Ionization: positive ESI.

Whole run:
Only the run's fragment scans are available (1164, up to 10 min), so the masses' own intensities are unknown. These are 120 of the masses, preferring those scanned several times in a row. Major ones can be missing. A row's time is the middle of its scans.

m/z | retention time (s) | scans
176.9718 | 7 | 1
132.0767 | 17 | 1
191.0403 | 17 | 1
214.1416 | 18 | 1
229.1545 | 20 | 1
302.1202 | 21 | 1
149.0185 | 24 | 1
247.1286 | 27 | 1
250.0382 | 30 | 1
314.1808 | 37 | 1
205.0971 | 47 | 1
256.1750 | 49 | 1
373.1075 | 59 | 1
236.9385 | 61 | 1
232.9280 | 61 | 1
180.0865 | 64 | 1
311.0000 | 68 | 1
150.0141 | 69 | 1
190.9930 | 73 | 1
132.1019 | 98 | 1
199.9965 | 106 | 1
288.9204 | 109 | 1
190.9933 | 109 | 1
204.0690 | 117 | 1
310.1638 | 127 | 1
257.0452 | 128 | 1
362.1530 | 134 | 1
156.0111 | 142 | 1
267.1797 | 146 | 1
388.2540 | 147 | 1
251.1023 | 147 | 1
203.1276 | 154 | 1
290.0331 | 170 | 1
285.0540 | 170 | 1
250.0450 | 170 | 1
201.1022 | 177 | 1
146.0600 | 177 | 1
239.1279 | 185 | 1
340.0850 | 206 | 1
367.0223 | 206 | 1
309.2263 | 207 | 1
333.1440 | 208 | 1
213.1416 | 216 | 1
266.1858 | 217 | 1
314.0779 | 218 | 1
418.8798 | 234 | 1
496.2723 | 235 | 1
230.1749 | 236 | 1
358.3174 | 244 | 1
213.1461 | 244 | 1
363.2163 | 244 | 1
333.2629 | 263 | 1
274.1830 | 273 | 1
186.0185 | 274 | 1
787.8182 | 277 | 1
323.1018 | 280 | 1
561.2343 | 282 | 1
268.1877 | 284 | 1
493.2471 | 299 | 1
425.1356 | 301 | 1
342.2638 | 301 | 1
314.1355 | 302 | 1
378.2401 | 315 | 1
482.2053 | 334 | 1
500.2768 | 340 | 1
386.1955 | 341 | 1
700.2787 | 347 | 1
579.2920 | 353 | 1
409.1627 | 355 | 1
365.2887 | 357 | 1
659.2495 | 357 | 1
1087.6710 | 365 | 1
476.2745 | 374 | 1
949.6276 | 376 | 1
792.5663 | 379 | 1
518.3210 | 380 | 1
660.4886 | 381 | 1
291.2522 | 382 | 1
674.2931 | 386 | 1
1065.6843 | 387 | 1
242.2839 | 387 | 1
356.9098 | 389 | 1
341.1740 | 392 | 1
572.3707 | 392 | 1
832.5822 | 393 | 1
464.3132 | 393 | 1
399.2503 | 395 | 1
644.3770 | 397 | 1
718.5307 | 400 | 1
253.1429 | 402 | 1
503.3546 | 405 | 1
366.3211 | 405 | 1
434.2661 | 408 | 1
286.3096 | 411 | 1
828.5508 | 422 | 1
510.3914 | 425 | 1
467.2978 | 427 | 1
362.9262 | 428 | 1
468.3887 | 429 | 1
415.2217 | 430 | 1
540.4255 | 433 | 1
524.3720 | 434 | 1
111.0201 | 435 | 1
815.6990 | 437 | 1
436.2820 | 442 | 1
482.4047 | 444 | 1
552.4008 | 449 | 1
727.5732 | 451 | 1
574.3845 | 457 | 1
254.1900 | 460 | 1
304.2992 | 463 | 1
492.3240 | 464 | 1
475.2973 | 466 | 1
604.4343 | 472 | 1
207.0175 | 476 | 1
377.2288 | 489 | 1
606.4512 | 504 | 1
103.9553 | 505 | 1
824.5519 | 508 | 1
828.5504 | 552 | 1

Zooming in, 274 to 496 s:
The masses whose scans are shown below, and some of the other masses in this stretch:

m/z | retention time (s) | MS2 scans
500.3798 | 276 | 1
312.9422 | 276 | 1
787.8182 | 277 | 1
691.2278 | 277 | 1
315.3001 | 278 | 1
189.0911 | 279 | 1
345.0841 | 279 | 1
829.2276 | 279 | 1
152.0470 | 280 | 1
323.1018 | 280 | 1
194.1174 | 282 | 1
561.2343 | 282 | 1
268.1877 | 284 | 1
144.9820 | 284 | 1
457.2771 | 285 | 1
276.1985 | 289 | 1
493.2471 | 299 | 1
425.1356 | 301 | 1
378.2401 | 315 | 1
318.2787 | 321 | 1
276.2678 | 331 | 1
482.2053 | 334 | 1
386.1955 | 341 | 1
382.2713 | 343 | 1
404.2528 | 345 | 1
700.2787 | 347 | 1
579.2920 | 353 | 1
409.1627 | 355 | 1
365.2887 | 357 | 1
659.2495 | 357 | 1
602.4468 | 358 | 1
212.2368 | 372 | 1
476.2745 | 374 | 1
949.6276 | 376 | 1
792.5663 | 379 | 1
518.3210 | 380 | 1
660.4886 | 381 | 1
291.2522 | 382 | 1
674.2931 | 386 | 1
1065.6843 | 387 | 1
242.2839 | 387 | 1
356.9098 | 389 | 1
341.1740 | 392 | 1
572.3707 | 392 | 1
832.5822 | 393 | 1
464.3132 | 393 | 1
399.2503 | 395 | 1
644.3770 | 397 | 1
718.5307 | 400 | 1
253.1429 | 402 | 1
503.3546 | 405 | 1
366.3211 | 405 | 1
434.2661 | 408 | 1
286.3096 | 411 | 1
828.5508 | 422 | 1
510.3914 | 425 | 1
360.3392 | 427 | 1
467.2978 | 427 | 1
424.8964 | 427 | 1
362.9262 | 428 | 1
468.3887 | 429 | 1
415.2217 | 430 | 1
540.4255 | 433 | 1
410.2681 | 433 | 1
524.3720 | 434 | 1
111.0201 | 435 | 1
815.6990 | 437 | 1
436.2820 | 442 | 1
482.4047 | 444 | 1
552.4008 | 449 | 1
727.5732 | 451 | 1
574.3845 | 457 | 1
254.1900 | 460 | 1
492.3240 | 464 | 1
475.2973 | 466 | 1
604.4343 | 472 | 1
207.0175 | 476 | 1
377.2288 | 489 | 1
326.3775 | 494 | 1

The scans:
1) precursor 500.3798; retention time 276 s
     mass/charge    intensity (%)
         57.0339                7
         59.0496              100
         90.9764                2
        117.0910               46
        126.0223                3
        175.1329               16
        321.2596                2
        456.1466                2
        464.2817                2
Tentatively PPG (8), CC(O)COC(C)COC(C)COC(C)COC(C)COC(C)COC(C)COC(C)CO (C24H50O9, [M+NH4]+). (p = 0.58).
Fragment ions:
57.0339: C3H5O+
59.0496: C3H7O+
117.0910: C6H13O2+
175.1329: C9H19O3+
Possible structures for C24H50O9 [M+NH4]+ (probability):
PPG (8), CC(O)COC(C)COC(C)COC(C)COC(C)COC(C)COC(C)COC(C)CO (0.58)
CC(O)COC(C)COC(C)COC(C)COCC(C)OCC(C)OCC(C)OCC(C)O (0.06)
not listed (0.36)

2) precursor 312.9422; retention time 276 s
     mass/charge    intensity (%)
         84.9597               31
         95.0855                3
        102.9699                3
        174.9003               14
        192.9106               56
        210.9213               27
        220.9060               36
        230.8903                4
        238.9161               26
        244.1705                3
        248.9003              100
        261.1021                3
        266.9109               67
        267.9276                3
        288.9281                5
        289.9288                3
Likely inorganic or metal-containing ion. (p = 0.80)

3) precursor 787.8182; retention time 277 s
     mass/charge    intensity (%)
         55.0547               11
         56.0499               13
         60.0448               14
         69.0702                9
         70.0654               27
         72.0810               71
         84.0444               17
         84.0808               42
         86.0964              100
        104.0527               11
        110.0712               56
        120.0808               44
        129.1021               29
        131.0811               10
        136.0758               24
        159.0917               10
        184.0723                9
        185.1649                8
By mass alone: 159.0917 C10H11N2+, 136.0758 C8H10NO+, 131.0811 C5H11N2O2+, 129.1021 C6H13N2O+, 120.0808 C8H10N+, 110.0712 C5H8N3+, 86.0964 C5H12N+, 84.0808 C5H10N+, 84.0444 C4H6NO+, 72.0810 C4H10N+, 70.0654 C4H8N+, 69.0702 C5H9+, 60.0448 C2H6NO+, 56.0499 C3H6N+, 55.0547 C4H7+. Possible markers: 136.0758 (tyrosine immonium), 120.0808 (phenylalanine immonium), 110.0712 (histidine immonium). No formula scored well. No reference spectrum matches.

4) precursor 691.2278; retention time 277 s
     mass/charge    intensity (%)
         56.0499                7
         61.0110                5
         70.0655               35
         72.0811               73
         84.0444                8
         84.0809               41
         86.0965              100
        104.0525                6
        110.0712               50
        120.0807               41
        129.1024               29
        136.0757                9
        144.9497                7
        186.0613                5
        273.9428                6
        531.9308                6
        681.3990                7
By mass alone: 136.0757 C8H10NO+, 129.1024 C6H13N2O+, 120.0807 C8H10N+, 110.0712 C5H8N3+, 86.0965 C5H12N+, 84.0809 C5H10N+, 84.0444 C4H6NO+, 72.0811 C4H10N+, 70.0655 C4H8N+, 56.0499 C3H6N+. Possible markers: 120.0807 (phenylalanine immonium), 110.0712 (histidine immonium), 86.0965 (leucine or isoleucine immonium). No formula scored well. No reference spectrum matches.

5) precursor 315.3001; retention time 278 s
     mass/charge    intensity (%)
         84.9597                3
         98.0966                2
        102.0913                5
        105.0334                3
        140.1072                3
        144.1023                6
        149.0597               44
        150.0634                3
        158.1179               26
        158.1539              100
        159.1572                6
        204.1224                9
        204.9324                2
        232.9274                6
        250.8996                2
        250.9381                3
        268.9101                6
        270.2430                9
Ion formula probably C18H39N2O2+. (p = 0.62).
Fragment ions:
102.0913: C5H12NO+
144.1023: C7H14NO2+
158.1179: C8H16NO2+
158.1539: C9H20NO+
270.2430: C16H32NO2+ loss of C2H7N

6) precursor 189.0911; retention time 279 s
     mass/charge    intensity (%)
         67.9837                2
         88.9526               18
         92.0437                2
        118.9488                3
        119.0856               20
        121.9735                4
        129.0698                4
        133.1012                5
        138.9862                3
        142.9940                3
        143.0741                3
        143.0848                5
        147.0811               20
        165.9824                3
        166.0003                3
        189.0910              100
Ion formula probably C12H13O2+. The call may need more than this one scan. (p = 0.84).
Fragment ions:
119.0856: C9H11+ loss of C3H2O2
129.0698: C10H9+ loss of C2H4O2
133.1012: C10H13+ loss of C2O2
143.0848: C11H11+ loss of CH2O2
147.0811: C10H11O+ loss of C2H2O
189.0910: C12H13O2+ (precursor)

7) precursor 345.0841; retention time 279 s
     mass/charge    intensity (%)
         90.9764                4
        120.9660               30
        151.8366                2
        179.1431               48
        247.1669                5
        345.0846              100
Ion formula C18H14N2NaO4+; adduct and structure open. Another ion of the same compound would help confirm this.

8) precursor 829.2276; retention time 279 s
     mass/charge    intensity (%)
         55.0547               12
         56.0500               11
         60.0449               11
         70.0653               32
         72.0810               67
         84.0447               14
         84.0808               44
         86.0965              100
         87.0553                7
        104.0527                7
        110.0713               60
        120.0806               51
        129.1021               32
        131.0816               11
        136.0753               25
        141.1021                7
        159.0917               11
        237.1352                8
By mass alone: 159.0917 C10H11N2+, 141.1021 C7H13N2O+, 136.0753 C8H10NO+, 131.0816 C5H11N2O2+, 129.1021 C6H13N2O+, 120.0806 C8H10N+, 110.0713 C5H8N3+, 87.0553 C3H7N2O+, 86.0965 C5H12N+, 84.0808 C5H10N+, 84.0447 C4H6NO+, 72.0810 C4H10N+, 70.0653 C4H8N+, 60.0449 C2H6NO+, 56.0500 C3H6N+, 55.0547 C4H7+. Possible markers: 136.0753 (tyrosine immonium), 120.0806 (phenylalanine immonium), 110.0713 (histidine immonium). No formula scored well. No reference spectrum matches.

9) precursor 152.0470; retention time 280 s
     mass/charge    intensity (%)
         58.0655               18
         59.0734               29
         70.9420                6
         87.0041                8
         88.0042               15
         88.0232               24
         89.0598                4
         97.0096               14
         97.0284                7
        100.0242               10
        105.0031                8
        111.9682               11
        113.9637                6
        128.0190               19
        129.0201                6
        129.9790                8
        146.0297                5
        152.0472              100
Ion formula probably C6H11KNO+. Another ion of the same compound would help confirm this.

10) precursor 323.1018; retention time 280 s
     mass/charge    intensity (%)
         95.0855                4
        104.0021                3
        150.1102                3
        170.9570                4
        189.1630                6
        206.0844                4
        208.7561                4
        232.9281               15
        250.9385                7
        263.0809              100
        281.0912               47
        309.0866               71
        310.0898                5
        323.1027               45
Tentatively COC(=O)c1cc2c([nH]c3ccccc32)c(-c2ccc(CO)o2)n1 (C18H14N2O4, [M+H]+). (p = 0.62).
Fragment ions:
263.0809: C16H11N2O2+ loss of C2H4O2
281.0912: C16H13N2O3+ loss of C2H2O
309.0866: C17H13N2O4+ loss of CH2
323.1027: C18H15N2O4+ (precursor)
Possible structures for C18H14N2O4 [M+H]+ (probability):
COC(=O)c1cc2c([nH]c3ccccc32)c(-c2ccc(CO)o2)n1 (0.62)
not listed (0.38)

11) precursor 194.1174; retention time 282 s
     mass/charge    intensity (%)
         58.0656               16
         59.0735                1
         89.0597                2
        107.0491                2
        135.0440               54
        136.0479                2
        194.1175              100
Tentatively (4-carboxyphenyl)methyl-trimethylazanium, C[N+](C)(C)Cc1ccc(C(=O)O)cc1 (C11H16NO2, [M]+). (p = 0.58).
Fragment ions:
58.0656: C3H8N+
107.0491: C7H7O+ loss of C4H9NO
135.0440: C8H7O2+ loss of C3H9N
194.1175: C11H16NO2+ (precursor)
Possible structures for C11H16NO2 [M]+ (probability):
(4-carboxyphenyl)methyl-trimethylazanium, C[N+](C)(C)Cc1ccc(C(=O)O)cc1 (0.58)
(3-carboxyphenyl)methyl-trimethylazanium, C[N+](C)(C)Cc1cccc(C(=O)O)c1 (0.06)
not listed (0.36)

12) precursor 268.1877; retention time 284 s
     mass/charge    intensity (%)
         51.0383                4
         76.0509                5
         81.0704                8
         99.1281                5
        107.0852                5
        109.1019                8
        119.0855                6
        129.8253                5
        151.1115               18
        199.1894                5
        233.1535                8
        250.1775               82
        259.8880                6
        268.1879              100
Neutral losses: H2O to 250.1775. Formula candidates: C13H27NNaO3+ 0.08. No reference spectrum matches.

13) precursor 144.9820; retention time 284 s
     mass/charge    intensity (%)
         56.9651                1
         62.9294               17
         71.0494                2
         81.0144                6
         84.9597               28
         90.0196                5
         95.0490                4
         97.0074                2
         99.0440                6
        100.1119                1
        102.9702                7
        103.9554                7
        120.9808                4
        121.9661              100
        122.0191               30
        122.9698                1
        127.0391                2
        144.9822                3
Likely inorganic or metal-containing ion. (p = 0.80)

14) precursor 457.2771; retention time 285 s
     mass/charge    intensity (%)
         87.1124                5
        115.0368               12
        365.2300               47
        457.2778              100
Ion formula probably C22H42NaO8+. (p = 0.51).
Fragment ions:
115.0368: C3H8NaO3+
365.2300: C19H34NaO5+ loss of C3H8O3
457.2778: C22H42NaO8+ (precursor)

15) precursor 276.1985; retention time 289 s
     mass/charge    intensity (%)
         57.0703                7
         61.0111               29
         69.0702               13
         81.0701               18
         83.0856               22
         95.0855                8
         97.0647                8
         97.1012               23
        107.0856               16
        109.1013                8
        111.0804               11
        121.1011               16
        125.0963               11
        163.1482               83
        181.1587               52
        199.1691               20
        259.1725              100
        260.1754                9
Neutral losses: NH3 to 259.1725. Formula candidates: C14H30NO2S+ 0.81. The first would be C14H29NO2S as [M+H]+. Assuming C14H30NO2S+: fragment formulas: 259.1725 C14H27O2S+, 199.1691 C12H23O2+, 181.1587 C12H21O+, 163.1482 C12H19+, 125.0963 C8H13O+, 121.1011 C9H13+, 111.0804 C7H11O+, 109.1013 C8H13+, 107.0856 C8H11+, 97.1012 C7H13+, 97.0647 C6H9O+, 95.0855 C7H11+, 83.0856 C6H11+, 81.0701 C6H9+, 69.0702 C5H9+, 61.0111 C2H5S+, 57.0703 C4H9+. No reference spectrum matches.

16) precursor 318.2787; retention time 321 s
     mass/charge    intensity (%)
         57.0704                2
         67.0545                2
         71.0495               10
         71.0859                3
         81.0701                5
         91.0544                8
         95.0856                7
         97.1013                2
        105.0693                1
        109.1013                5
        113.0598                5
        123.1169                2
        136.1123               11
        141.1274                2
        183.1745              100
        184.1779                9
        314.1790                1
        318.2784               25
C21H36NO+; most likely C21H36NO as [M]+. No structure assigned. (p = 0.89). Likely class: Benzene and substituted derivatives.
Fragment ions:
71.0495: C4H7O+
81.0701: C6H9+
91.0544: C7H7+
95.0856: C7H11+
109.1013: C8H13+
136.1123: C9H14N+
183.1745: C12H23O+
318.2784: C21H36NO+ (precursor)
Possible structures for C21H36NO [M]+ (probability):
CCCCCCCCC(=O)CCC[N+](C)(C)Cc1ccccc1 (in silico) (0.22)
not listed (0.78)

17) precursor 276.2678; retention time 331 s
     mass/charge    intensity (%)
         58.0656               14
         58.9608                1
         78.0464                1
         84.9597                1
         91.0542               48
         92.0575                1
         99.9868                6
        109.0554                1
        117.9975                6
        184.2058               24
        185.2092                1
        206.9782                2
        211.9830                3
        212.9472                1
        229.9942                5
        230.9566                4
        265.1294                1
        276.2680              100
Tentatively Benzyl-dimethyl-decylammonium, CCCCCCCCCC[N+](C)(C)Cc1ccccc1 or a related isomer (C19H34N, [M]+). This scan alone may not settle the call. (p = 0.56).
Fragment ions:
58.0656: C3H8N+
91.0542: C7H7+
184.2058: C12H26N+ loss of C7H8
276.2680: C19H34N+ (precursor)

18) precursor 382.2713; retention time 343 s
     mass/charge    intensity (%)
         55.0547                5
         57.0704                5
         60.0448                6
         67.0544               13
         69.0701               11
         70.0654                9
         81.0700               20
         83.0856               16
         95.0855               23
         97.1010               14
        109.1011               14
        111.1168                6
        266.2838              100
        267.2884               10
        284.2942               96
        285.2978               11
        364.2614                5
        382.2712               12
Level 3: C18H40NO5P | [M+H]+ | SPBP 18:0;O2 or isomer.
Fragment ions:
60.0448: C2H6NO+
81.0700: C6H9+
95.0855: C7H11+
111.1168: C8H15+
284.2942: C18H38NO+ loss of H3PO4
364.2614: C18H39NO4P+ loss of H2O
382.2712: C18H41NO5P+ (precursor)

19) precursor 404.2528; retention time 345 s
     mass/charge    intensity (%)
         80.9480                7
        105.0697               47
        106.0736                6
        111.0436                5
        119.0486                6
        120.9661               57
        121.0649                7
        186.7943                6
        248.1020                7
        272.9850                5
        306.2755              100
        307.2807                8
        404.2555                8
Elutes with scan 18, and together they fit one molecule, C18H40NO5P, as [M+H]+ there and [M+Na]+ here. So this ion is probably C18H40NNaO5P+.

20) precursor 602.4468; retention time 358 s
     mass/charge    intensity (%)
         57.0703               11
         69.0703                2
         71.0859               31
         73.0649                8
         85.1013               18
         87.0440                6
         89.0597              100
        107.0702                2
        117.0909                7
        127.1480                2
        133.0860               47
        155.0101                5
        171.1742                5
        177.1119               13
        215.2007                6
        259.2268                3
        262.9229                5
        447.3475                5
Tentatively CCCCCCCCCOCCOCCOCCOCCOCCOCCOCCOCCOCCOCCO (C29H60O11, [M+NH4]+). (p = 0.60). Likely class: Organooxygen compounds.
Fragment ions:
57.0703: C4H9+
71.0859: C5H11+
73.0649: C4H9O+
85.1013: C6H13+
87.0440: C4H7O2+
89.0597: C4H9O2+
117.0909: C6H13O2+
133.0860: C6H13O3+
171.1742: C11H23O+
177.1119: C8H17O4+
215.2007: C13H27O2+
Possible structures for C29H60O11 [M+NH4]+ (probability):
CCCCCCCCCOCCOCCOCCOCCOCCOCCOCCOCCOCCOCCO (0.60)
not listed (0.40)

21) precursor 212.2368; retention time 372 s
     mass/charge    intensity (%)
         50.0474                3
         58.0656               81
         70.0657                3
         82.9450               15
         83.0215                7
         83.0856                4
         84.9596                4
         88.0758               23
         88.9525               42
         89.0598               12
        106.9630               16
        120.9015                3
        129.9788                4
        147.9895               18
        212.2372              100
Ion formula probably C14H30N+.

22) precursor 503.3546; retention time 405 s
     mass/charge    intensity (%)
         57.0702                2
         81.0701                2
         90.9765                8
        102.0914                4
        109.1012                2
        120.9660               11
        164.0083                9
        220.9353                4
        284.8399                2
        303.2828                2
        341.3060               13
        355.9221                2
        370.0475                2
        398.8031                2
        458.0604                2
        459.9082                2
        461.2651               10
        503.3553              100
Ion formula probably C25H52NaO8+. Another ion of the same compound would help confirm this.

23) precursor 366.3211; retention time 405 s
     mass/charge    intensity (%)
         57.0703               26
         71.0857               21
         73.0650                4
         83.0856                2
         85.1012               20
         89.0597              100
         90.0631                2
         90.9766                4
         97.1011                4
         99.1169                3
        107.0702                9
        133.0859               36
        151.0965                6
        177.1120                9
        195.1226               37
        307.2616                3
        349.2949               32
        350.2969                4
Tentatively 2-[2-[2-(2-undecoxyethoxy)ethoxy]ethoxy]ethanol, CCCCCCCCCCCOCCOCCOCCOCCO or a related isomer (C19H40O5, [M+NH4]+). (p = 0.52). Likely class: Organooxygen compounds.
Fragment ions:
57.0703: C4H9+
71.0857: C5H11+
85.1012: C6H13+
107.0702: C4H11O3+
151.0965: C6H15O4+
195.1226: C8H19O5+
349.2949: C19H41O5+ loss of NH3
Possible structures for C19H40O5 [M+NH4]+ (probability):
2-[2-[2-(2-undecoxyethoxy)ethoxy]ethoxy]ethanol, CCCCCCCCCCCOCCOCCOCCOCCO (0.47)
2-[2-[2-[2-(9-methyldecoxy)ethoxy]ethoxy]ethoxy]ethanol, CC(C)CCCCCCCCOCCOCCOCCOCCO (0.04)
not listed (0.49)

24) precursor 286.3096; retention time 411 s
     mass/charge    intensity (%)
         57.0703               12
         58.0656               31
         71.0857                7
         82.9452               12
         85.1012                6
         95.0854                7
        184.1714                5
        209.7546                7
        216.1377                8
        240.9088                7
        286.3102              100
C18H40NO+; most likely C18H39NO as [M+H]+. No structure assigned. This scan alone may not settle the call. (p = 0.75).
Fragment ions:
57.0703: C4H9+
58.0656: C3H8N+
71.0857: C5H11+
85.1012: C6H13+
95.0854: C7H11+
286.3102: C18H40NO+ (precursor)

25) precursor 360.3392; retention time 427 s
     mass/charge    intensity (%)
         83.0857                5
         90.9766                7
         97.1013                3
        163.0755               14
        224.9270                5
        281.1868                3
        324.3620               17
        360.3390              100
Neutral losses: HCl to 324.3620. By mass alone: 97.1013 C7H13+, 83.0857 C6H11+. No formula scored well. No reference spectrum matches.

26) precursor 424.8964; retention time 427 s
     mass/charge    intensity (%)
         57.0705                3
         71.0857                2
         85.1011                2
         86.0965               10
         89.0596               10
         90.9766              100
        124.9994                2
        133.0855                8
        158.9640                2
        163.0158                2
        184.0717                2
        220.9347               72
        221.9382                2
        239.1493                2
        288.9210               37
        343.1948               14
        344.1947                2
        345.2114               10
By mass alone: 133.0855 C6H13O3+, 89.0596 C4H9O2+, 86.0965 C5H12N+. No formula scored well. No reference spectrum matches.

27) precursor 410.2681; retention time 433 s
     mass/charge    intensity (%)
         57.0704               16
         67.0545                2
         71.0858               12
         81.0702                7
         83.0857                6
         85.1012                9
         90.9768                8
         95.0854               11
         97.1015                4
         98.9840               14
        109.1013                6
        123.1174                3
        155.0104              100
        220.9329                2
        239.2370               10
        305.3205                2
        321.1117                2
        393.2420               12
[M+NH4]+ of C19H37O6P; probably CPA(16:0/0:0), CCCCCCCCCCCCCCCC(=O)OCC1COP(=O)(O)O1 or a near isomer. (p = 0.70). Likely class: Glycerophospholipids.
Fragment ions:
57.0704: C4H9+
71.0858: C5H11+
81.0702: C6H9+
83.0857: C6H11+
85.1012: C6H13+
95.0854: C7H11+
98.9840: H4O4P+
109.1013: C8H13+
155.0104: C3H8O5P+
239.2370: C16H31O+

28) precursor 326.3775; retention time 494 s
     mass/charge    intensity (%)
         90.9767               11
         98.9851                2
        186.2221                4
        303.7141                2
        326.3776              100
Ion formula C22H48N+; adduct and structure open.

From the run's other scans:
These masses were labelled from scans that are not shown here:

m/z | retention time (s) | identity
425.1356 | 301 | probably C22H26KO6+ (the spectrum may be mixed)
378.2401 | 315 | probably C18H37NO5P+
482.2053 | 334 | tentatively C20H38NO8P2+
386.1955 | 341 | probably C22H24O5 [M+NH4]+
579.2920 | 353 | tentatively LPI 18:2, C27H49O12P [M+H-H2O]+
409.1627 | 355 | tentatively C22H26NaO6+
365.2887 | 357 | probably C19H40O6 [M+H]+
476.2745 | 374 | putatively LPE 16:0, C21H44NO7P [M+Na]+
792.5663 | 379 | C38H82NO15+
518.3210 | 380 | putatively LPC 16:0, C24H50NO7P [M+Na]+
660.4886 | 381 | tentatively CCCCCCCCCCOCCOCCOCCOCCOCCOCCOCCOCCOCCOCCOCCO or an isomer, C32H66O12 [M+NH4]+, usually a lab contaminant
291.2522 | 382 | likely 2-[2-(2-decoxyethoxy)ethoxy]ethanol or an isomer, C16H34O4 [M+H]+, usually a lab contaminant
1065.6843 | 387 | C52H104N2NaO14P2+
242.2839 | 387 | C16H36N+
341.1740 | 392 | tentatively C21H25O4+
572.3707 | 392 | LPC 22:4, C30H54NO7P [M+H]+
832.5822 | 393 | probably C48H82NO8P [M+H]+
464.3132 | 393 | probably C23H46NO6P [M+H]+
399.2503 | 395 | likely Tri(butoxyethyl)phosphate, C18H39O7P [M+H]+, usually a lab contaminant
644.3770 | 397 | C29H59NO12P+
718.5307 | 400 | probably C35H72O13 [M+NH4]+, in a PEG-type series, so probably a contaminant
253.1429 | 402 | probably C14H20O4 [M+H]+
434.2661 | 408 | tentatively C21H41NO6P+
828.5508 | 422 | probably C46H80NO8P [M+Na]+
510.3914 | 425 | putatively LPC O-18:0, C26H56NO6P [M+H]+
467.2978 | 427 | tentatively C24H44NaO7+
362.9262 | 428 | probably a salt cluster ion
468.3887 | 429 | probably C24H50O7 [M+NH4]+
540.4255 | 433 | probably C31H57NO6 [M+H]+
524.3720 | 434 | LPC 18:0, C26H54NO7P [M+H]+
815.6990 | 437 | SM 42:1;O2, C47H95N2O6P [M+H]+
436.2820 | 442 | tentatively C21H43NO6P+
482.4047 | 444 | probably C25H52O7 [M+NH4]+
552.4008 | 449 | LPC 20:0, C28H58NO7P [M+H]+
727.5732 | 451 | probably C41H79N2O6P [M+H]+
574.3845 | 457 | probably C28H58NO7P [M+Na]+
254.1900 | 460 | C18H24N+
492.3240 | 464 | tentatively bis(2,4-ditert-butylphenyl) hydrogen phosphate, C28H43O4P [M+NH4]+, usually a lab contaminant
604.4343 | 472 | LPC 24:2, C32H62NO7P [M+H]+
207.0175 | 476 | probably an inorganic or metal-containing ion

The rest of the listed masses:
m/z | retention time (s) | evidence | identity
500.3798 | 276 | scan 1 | tentatively PPG (8), C24H50O9 [M+NH4]+, usually a lab contaminant
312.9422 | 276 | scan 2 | probably an inorganic or metal-containing ion
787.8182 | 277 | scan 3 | unknown
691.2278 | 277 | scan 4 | unknown
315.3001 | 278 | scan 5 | tentatively C18H39N2O2+
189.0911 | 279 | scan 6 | tentatively C12H13O2+
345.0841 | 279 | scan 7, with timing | probably [M+Na]+ of the molecule that gives 323.1018 (C18H14N2O4)
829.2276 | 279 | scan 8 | unknown
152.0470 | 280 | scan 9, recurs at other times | tentatively C6H11KNO+ (perhaps background, or a peak's tail)
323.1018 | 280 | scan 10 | tentatively COC(=O)c1cc2c([nH]c3ccccc32)c(-c2ccc(CO)o2)n1, C18H14N2O4 [M+H]+
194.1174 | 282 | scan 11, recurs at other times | tentatively (4-carboxyphenyl)methyl-trimethylazanium, C11H16NO2 [M]+, usually a lab contaminant (perhaps background, or a peak's tail)
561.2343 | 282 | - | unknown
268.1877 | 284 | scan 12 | unknown
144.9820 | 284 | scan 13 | probably an inorganic or metal-containing ion
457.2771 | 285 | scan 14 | tentatively C22H42NaO8+
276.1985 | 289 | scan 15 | unknown
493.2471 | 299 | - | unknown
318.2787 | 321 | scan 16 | probably C21H36NO [M]+
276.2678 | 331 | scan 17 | tentatively Benzyl-dimethyl-decylammonium or an isomer, C19H34N [M]+, usually a lab contaminant
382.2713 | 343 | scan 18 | tentatively SPBP 18:0;O2 or an isomer, C18H40NO5P [M+H]+
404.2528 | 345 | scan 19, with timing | probably [M+Na]+ of the molecule that gives 382.2713 (tentatively SPBP 18:0;O2 or an isomer)
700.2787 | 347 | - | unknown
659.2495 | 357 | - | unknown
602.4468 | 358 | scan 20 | tentatively CCCCCCCCCOCCOCCOCCOCCOCCOCCOCCOCCOCCOCCO, C29H60O11 [M+NH4]+, usually a lab contaminant
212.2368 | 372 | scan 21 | tentatively C14H30N+
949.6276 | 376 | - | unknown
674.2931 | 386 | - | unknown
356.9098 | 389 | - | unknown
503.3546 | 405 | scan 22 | tentatively C25H52NaO8+
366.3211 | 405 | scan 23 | tentatively 2-[2-[2-(2-undecoxyethoxy)ethoxy]ethoxy]ethanol or an isomer, C19H40O5 [M+NH4]+, usually a lab contaminant
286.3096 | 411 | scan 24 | probably C18H39NO [M+H]+
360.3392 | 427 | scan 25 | unknown
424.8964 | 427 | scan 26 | unknown
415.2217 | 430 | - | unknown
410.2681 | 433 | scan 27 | likely CPA(16:0/0:0) or an isomer, C19H37O6P [M+NH4]+
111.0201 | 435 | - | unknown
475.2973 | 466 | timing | probably [M+H]+ of the molecule that gives 492.3240 (C28H43O4P), usually a lab contaminant
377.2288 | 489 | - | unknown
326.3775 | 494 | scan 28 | probably C22H48N+

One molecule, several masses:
- At 280 s, 2 masses probably come from one molecule, tentatively COC(=O)c1cc2c([nH]c3ccccc32)c(-c2ccc(CO)o2)n1 (C18H14N2O4): 323.1018 [M+H]+ and 345.0841 [M+Na]+.
- At 343 s, 2 masses probably come from one molecule, tentatively SPBP 18:0;O2 or an isomer (C18H40NO5P): 382.2713 [M+H]+ and 404.2528 [M+Na]+.
- At 464 s, 2 masses probably come from one molecule, tentatively bis(2,4-ditert-butylphenyl) hydrogen phosphate (C28H43O4P), usually a lab contaminant: 492.3240 [M+NH4]+ and 475.2973 [M+H]+.